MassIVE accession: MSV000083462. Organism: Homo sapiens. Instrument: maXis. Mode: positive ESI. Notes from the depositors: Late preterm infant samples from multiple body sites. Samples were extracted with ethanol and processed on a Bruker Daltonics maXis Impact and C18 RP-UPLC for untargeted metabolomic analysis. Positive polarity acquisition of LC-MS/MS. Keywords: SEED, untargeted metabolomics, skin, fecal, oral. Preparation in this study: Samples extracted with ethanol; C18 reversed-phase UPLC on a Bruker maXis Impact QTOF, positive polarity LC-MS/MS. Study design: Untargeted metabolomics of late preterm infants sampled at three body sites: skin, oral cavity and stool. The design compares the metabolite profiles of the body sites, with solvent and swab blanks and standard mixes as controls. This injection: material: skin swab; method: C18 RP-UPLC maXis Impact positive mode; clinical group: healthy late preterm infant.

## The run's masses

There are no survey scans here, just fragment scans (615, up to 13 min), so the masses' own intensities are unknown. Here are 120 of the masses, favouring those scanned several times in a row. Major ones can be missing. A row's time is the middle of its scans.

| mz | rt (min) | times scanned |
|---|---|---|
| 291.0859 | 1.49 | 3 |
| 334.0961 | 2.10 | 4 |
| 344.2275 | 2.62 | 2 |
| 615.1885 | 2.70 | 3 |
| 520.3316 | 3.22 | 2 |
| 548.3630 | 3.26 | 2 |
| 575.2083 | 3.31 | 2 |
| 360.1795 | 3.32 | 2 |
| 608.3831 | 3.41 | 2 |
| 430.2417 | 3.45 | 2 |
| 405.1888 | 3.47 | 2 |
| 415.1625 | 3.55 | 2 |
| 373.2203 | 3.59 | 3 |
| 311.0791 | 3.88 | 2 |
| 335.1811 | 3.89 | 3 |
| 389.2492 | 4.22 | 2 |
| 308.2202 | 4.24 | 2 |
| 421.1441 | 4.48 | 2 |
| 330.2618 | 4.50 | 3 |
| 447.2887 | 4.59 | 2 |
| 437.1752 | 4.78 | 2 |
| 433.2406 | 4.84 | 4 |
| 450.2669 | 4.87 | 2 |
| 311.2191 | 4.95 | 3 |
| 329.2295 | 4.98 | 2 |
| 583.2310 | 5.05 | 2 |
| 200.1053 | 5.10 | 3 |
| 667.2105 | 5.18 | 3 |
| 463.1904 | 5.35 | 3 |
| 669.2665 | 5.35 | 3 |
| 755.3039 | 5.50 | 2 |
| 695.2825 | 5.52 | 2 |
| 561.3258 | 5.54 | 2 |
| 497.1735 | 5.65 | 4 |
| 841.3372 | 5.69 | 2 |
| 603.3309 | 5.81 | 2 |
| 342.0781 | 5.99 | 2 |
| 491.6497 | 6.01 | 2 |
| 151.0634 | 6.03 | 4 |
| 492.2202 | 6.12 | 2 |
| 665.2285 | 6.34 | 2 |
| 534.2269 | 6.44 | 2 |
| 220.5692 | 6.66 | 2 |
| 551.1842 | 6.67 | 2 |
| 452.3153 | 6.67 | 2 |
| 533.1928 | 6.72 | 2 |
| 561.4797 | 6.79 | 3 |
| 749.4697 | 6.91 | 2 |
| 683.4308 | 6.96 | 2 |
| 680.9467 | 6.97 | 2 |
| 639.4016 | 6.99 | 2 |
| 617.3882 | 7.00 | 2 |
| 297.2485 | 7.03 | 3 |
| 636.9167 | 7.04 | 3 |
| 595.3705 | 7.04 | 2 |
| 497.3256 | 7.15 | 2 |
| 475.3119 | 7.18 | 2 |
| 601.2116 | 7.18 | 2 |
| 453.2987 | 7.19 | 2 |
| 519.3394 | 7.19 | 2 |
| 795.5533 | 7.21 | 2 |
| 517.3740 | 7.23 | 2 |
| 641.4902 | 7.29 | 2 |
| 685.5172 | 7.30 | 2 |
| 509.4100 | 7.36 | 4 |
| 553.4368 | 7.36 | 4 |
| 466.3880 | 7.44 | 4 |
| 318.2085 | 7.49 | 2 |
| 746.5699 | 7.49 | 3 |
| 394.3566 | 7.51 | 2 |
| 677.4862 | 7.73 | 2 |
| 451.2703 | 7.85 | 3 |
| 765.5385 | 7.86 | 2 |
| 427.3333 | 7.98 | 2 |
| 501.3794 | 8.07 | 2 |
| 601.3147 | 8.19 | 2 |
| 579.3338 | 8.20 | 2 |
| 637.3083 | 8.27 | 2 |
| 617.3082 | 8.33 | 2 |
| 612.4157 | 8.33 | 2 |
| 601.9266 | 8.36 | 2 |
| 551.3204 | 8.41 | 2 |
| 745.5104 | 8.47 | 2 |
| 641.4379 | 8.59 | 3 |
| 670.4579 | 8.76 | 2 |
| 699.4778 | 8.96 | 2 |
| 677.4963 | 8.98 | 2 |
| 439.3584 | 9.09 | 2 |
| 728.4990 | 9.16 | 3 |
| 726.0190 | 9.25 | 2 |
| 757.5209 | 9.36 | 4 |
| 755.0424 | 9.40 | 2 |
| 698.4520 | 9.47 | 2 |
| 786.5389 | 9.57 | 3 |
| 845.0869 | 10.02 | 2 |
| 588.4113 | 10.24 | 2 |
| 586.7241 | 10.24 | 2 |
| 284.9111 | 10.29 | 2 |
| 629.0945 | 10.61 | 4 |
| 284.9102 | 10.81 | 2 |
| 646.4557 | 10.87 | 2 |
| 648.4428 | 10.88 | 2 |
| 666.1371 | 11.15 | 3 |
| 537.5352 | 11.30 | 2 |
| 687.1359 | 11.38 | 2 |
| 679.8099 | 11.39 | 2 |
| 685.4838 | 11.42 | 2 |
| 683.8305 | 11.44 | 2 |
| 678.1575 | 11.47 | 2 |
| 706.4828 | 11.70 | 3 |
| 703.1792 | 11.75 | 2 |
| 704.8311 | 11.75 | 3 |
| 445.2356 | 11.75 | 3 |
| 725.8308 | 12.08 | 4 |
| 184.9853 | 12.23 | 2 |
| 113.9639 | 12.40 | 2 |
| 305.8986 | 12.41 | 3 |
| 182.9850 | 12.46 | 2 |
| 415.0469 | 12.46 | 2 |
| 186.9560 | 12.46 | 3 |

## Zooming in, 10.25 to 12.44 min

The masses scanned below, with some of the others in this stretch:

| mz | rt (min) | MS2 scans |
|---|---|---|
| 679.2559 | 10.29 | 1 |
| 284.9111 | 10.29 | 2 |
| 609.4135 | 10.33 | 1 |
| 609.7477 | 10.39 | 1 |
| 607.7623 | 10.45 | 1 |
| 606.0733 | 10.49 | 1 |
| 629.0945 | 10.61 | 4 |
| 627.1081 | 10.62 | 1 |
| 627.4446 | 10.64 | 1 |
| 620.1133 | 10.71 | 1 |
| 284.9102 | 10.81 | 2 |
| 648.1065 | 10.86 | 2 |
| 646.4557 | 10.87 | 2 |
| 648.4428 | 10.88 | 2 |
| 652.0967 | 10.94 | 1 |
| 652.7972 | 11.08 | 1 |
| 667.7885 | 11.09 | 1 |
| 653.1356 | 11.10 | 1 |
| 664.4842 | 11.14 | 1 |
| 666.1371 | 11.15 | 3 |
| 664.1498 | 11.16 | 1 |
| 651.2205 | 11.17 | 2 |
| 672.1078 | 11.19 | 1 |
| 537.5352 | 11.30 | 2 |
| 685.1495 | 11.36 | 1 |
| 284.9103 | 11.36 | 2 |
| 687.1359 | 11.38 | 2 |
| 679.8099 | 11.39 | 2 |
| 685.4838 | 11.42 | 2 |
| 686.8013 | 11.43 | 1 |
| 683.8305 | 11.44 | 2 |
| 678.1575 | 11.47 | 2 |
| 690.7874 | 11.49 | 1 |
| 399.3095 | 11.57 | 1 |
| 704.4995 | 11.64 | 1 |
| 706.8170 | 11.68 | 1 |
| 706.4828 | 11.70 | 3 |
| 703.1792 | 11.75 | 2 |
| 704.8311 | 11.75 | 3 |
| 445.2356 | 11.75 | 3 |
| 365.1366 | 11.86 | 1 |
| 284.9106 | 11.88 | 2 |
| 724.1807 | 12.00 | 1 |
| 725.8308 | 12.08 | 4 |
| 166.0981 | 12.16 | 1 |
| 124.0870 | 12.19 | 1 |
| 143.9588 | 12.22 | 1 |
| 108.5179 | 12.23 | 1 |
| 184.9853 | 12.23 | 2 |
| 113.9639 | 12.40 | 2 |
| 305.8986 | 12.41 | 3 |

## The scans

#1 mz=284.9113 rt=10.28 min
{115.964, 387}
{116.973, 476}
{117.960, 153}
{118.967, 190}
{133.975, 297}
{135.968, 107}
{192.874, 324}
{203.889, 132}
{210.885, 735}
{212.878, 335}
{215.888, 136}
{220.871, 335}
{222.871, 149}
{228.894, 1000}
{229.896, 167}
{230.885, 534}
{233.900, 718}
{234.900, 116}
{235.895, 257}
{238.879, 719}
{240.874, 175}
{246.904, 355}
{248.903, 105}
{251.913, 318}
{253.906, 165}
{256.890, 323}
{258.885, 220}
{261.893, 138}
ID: Reads as inorganic or metal-containing ion.

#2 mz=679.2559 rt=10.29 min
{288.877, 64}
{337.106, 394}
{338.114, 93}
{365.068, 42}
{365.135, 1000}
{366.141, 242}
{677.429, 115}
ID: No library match. Ranked ion formulas (unconfirmed): C40H39O10+, score 0.25; C33H43O15+, score 0.13.

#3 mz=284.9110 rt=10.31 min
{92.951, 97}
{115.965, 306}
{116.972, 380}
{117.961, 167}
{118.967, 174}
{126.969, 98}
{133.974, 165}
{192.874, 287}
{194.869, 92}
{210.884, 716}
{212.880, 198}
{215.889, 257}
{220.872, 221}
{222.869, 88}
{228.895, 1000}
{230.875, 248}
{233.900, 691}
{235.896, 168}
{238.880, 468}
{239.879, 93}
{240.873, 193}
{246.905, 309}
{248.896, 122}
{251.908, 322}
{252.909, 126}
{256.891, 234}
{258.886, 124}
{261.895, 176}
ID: Reads as inorganic or metal-containing ion.

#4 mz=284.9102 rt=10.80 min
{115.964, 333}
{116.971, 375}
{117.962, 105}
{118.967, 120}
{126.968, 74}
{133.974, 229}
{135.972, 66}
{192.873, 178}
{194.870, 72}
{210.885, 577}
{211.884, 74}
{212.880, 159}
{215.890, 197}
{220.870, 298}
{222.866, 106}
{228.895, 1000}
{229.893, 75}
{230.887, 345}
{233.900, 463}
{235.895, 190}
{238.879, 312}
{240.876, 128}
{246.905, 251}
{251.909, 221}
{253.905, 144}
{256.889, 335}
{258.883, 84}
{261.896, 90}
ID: Reads as inorganic or metal-containing ion.

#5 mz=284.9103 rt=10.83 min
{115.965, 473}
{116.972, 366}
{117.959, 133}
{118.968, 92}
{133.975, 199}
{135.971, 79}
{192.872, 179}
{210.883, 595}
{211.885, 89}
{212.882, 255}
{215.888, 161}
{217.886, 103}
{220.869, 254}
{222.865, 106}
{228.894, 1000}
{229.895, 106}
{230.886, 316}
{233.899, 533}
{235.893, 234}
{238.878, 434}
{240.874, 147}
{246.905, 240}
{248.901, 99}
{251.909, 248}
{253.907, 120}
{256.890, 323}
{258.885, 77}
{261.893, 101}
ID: Reads as inorganic or metal-containing ion.

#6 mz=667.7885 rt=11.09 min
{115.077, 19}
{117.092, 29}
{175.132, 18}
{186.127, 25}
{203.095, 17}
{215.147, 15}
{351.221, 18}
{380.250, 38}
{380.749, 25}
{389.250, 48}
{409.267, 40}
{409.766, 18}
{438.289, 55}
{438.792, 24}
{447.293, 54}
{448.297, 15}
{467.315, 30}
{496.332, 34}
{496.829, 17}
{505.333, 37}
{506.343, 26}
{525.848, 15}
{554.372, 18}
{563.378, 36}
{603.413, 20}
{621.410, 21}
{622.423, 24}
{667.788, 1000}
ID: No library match. Formula: undetermined. Fragments with one fitting formula: 117.092 C6H13O2+, 115.077 C6H11O2+.

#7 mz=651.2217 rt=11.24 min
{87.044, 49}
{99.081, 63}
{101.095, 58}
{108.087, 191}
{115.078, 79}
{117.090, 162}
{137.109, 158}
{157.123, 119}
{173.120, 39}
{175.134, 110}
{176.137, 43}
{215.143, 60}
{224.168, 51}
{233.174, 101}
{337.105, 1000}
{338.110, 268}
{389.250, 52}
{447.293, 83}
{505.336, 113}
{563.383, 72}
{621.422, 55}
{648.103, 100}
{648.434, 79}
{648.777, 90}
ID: Ion formula C36H36NaO10+; adduct and structure open.
Peak assignments:
- 233.174 C12H25O4+
- 175.134 C9H19O3+
- 157.123 C9H17O2+
- 117.090 C6H13O2+
- 101.095 C6H13O+
- 99.081 C6H11O+
- 87.044 C4H7O2+

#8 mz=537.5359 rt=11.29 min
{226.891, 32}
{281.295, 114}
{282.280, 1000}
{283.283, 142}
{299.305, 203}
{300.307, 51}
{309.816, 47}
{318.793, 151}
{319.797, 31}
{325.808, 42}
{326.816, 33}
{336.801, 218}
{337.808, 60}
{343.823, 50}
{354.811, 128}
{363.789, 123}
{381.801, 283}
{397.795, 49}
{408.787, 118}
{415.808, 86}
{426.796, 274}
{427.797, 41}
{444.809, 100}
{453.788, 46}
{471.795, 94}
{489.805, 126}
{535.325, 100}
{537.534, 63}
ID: [M+H]+ of C34H68N2O2; a weak lead is N-[2-(hexadecanoylamino)ethyl]hexadecanamide, CCCCCCCCCCCCCCCC(=O)NCCNC(=O)CCCCCCCCCCCCCCC or something close to it. Much of the strong signal is not assigned to this ion.

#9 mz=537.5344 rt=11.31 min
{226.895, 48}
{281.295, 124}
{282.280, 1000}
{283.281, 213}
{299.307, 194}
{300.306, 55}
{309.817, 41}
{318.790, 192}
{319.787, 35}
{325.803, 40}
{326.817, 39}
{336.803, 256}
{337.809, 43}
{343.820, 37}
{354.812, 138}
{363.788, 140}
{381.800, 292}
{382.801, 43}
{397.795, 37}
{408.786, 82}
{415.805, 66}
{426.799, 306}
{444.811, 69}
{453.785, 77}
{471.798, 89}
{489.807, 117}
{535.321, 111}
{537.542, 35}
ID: [M+H]+ of C34H68N2O2; a weak lead is N-[2-(hexadecanoylamino)ethyl]hexadecanamide, CCCCCCCCCCCCCCCC(=O)NCCNC(=O)CCCCCCCCCCCCCCC or something close to it. Much of the strong signal is not assigned to this ion.

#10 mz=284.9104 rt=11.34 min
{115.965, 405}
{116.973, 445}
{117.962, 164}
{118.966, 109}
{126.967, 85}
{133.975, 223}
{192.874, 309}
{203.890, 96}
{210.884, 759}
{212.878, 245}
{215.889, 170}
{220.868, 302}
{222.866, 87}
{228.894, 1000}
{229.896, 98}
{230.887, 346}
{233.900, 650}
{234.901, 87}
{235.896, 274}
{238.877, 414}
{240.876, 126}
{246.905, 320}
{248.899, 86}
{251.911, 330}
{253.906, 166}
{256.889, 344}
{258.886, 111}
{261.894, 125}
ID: Reads as inorganic or metal-containing ion.

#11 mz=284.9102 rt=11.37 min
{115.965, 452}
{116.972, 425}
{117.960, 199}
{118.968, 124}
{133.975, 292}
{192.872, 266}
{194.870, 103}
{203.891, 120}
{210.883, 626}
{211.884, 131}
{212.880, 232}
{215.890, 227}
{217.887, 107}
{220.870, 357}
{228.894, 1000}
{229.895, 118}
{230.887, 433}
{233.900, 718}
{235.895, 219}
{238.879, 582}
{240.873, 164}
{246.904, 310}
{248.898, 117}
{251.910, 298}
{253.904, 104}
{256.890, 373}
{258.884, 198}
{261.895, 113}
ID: Reads as inorganic or metal-containing ion.

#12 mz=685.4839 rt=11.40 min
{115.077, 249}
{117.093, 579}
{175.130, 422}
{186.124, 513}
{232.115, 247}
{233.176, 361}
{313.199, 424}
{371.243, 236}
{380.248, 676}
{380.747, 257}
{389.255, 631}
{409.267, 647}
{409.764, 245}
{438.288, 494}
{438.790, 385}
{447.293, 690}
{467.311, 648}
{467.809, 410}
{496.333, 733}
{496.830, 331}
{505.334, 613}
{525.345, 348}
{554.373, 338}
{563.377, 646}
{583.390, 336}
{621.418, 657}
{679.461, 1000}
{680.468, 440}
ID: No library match. Formula: undetermined. Fragments with one fitting formula: 117.093 C6H13O2+, 115.077 C6H11O2+.

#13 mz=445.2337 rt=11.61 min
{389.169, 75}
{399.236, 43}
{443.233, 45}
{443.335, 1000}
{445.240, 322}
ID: Ion formula probably C20H39NaO7P+. A better scan would help confirm this. Much of the strong signal is not assigned to this ion.

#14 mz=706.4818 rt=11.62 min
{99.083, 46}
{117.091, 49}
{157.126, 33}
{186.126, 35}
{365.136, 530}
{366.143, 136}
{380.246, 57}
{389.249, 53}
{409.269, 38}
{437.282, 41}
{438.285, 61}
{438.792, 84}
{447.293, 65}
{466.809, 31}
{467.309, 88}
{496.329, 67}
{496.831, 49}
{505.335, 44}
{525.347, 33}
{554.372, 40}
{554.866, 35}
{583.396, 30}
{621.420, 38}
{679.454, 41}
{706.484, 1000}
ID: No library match. Ranked ion formulas (unconfirmed): C40H69NO7P+, score 0.19.

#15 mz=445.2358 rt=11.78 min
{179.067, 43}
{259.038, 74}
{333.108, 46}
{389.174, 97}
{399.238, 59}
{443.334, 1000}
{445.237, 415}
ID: Ion formula probably C20H39NaO7P+. A better scan would help confirm this. Much of the strong signal is not assigned to this ion.

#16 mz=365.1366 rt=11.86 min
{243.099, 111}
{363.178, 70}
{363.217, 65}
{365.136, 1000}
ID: Ion formula C20H22NaO5+; adduct and structure open. A better scan would help confirm this.

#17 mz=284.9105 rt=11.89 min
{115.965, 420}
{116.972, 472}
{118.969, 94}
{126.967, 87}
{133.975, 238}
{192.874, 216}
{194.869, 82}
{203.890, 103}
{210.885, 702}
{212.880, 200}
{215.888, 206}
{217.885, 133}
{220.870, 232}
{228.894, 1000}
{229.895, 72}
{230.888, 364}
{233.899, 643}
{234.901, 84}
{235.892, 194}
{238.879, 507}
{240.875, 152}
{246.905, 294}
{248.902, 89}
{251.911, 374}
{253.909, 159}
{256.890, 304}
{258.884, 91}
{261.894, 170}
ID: Reads as inorganic or metal-containing ion.

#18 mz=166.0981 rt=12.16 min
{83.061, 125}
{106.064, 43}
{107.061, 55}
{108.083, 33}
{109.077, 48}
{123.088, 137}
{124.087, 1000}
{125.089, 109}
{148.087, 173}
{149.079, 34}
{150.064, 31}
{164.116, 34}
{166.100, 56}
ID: C8H12N3O+; most likely C8H11N3O as [M+H]+. No structure assigned.
Peak assignments:
- 148.087 C8H10N3+ (H2O lost)
- 124.087 C6H10N3+ (C2H2O lost)
- 109.077 C6H9N2+ (C2H3NO lost)
- 107.061 C6H7N2+ (C2H5NO lost)
- 106.064 C7H8N+ (CH4N2O lost)
- 83.061 C4H7N2+ (C4H5NO lost)

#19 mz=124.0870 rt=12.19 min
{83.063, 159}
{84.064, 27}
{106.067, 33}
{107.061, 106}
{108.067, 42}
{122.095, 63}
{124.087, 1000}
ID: Ion formula C6H10N3+; adduct and structure open.

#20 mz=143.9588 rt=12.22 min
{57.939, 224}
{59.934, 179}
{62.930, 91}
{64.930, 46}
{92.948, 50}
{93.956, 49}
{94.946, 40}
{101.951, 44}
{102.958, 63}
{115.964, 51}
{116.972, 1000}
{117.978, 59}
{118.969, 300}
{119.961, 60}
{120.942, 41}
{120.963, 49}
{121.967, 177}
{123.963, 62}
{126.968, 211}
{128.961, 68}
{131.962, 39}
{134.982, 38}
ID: Reads as inorganic or metal-containing ion.

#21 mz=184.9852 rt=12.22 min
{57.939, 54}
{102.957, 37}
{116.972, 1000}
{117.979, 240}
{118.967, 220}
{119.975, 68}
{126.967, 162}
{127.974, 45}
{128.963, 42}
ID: Reads as inorganic or metal-containing ion.

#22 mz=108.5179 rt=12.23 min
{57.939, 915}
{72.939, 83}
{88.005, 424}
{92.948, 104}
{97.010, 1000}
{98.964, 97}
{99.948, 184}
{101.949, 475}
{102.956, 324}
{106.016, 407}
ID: Reads as inorganic or metal-containing ion. A better scan would help confirm this.

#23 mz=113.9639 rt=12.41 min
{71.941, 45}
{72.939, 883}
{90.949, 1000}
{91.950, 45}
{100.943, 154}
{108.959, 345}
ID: Reads as inorganic or metal-containing ion.

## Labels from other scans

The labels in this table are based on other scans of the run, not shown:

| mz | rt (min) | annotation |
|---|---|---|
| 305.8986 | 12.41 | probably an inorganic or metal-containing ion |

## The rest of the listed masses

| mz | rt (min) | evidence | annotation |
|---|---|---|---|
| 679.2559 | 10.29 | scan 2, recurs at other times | not assigned (perhaps background, or a peak's tail) |
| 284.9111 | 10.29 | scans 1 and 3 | probably an inorganic or metal-containing ion |
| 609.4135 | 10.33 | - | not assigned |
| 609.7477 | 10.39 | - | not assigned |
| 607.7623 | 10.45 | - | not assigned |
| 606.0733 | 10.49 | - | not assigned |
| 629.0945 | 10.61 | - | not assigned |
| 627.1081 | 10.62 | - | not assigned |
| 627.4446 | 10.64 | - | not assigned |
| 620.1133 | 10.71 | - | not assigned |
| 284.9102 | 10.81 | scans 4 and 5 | probably an inorganic or metal-containing ion |
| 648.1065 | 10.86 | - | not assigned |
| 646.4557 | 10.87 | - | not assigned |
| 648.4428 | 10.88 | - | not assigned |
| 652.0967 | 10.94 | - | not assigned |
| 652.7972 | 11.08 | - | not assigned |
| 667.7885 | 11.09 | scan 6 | not assigned |
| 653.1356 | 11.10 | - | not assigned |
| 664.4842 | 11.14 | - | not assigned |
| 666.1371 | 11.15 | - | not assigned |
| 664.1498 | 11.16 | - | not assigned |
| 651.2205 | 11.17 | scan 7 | C36H36NaO10+ |
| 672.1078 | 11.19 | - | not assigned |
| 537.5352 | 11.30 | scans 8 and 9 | tentatively N-[2-(hexadecanoylamino)ethyl]hexadecanamide or an isomer, C34H68N2O2 [M+H]+ (the spectrum may be mixed), usually a lab contaminant |
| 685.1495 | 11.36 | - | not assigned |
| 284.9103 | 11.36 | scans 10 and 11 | probably an inorganic or metal-containing ion |
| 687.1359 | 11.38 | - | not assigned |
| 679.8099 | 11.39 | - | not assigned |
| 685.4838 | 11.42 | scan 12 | not assigned |
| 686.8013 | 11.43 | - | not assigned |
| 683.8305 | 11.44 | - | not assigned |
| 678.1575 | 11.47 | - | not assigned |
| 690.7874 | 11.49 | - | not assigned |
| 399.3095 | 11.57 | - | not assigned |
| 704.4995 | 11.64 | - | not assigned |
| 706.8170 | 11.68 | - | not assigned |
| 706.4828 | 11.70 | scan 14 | not assigned |
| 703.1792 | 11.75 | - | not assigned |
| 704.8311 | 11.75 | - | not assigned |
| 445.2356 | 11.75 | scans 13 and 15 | tentatively C20H39NaO7P+ (the spectrum may be mixed) |
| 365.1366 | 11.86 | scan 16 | probably C20H22NaO5+ |
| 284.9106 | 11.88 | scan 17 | probably an inorganic or metal-containing ion |
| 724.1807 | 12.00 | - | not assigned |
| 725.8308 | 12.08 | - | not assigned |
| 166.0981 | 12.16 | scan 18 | probably C8H11N3O [M+H]+ |
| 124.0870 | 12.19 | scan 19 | probably C6H10N3+ |
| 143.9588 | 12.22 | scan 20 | probably an inorganic or metal-containing ion |
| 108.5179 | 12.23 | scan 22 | probably an inorganic or metal-containing ion |
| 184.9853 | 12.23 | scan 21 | probably an inorganic or metal-containing ion |
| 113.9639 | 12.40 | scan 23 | probably an inorganic or metal-containing ion |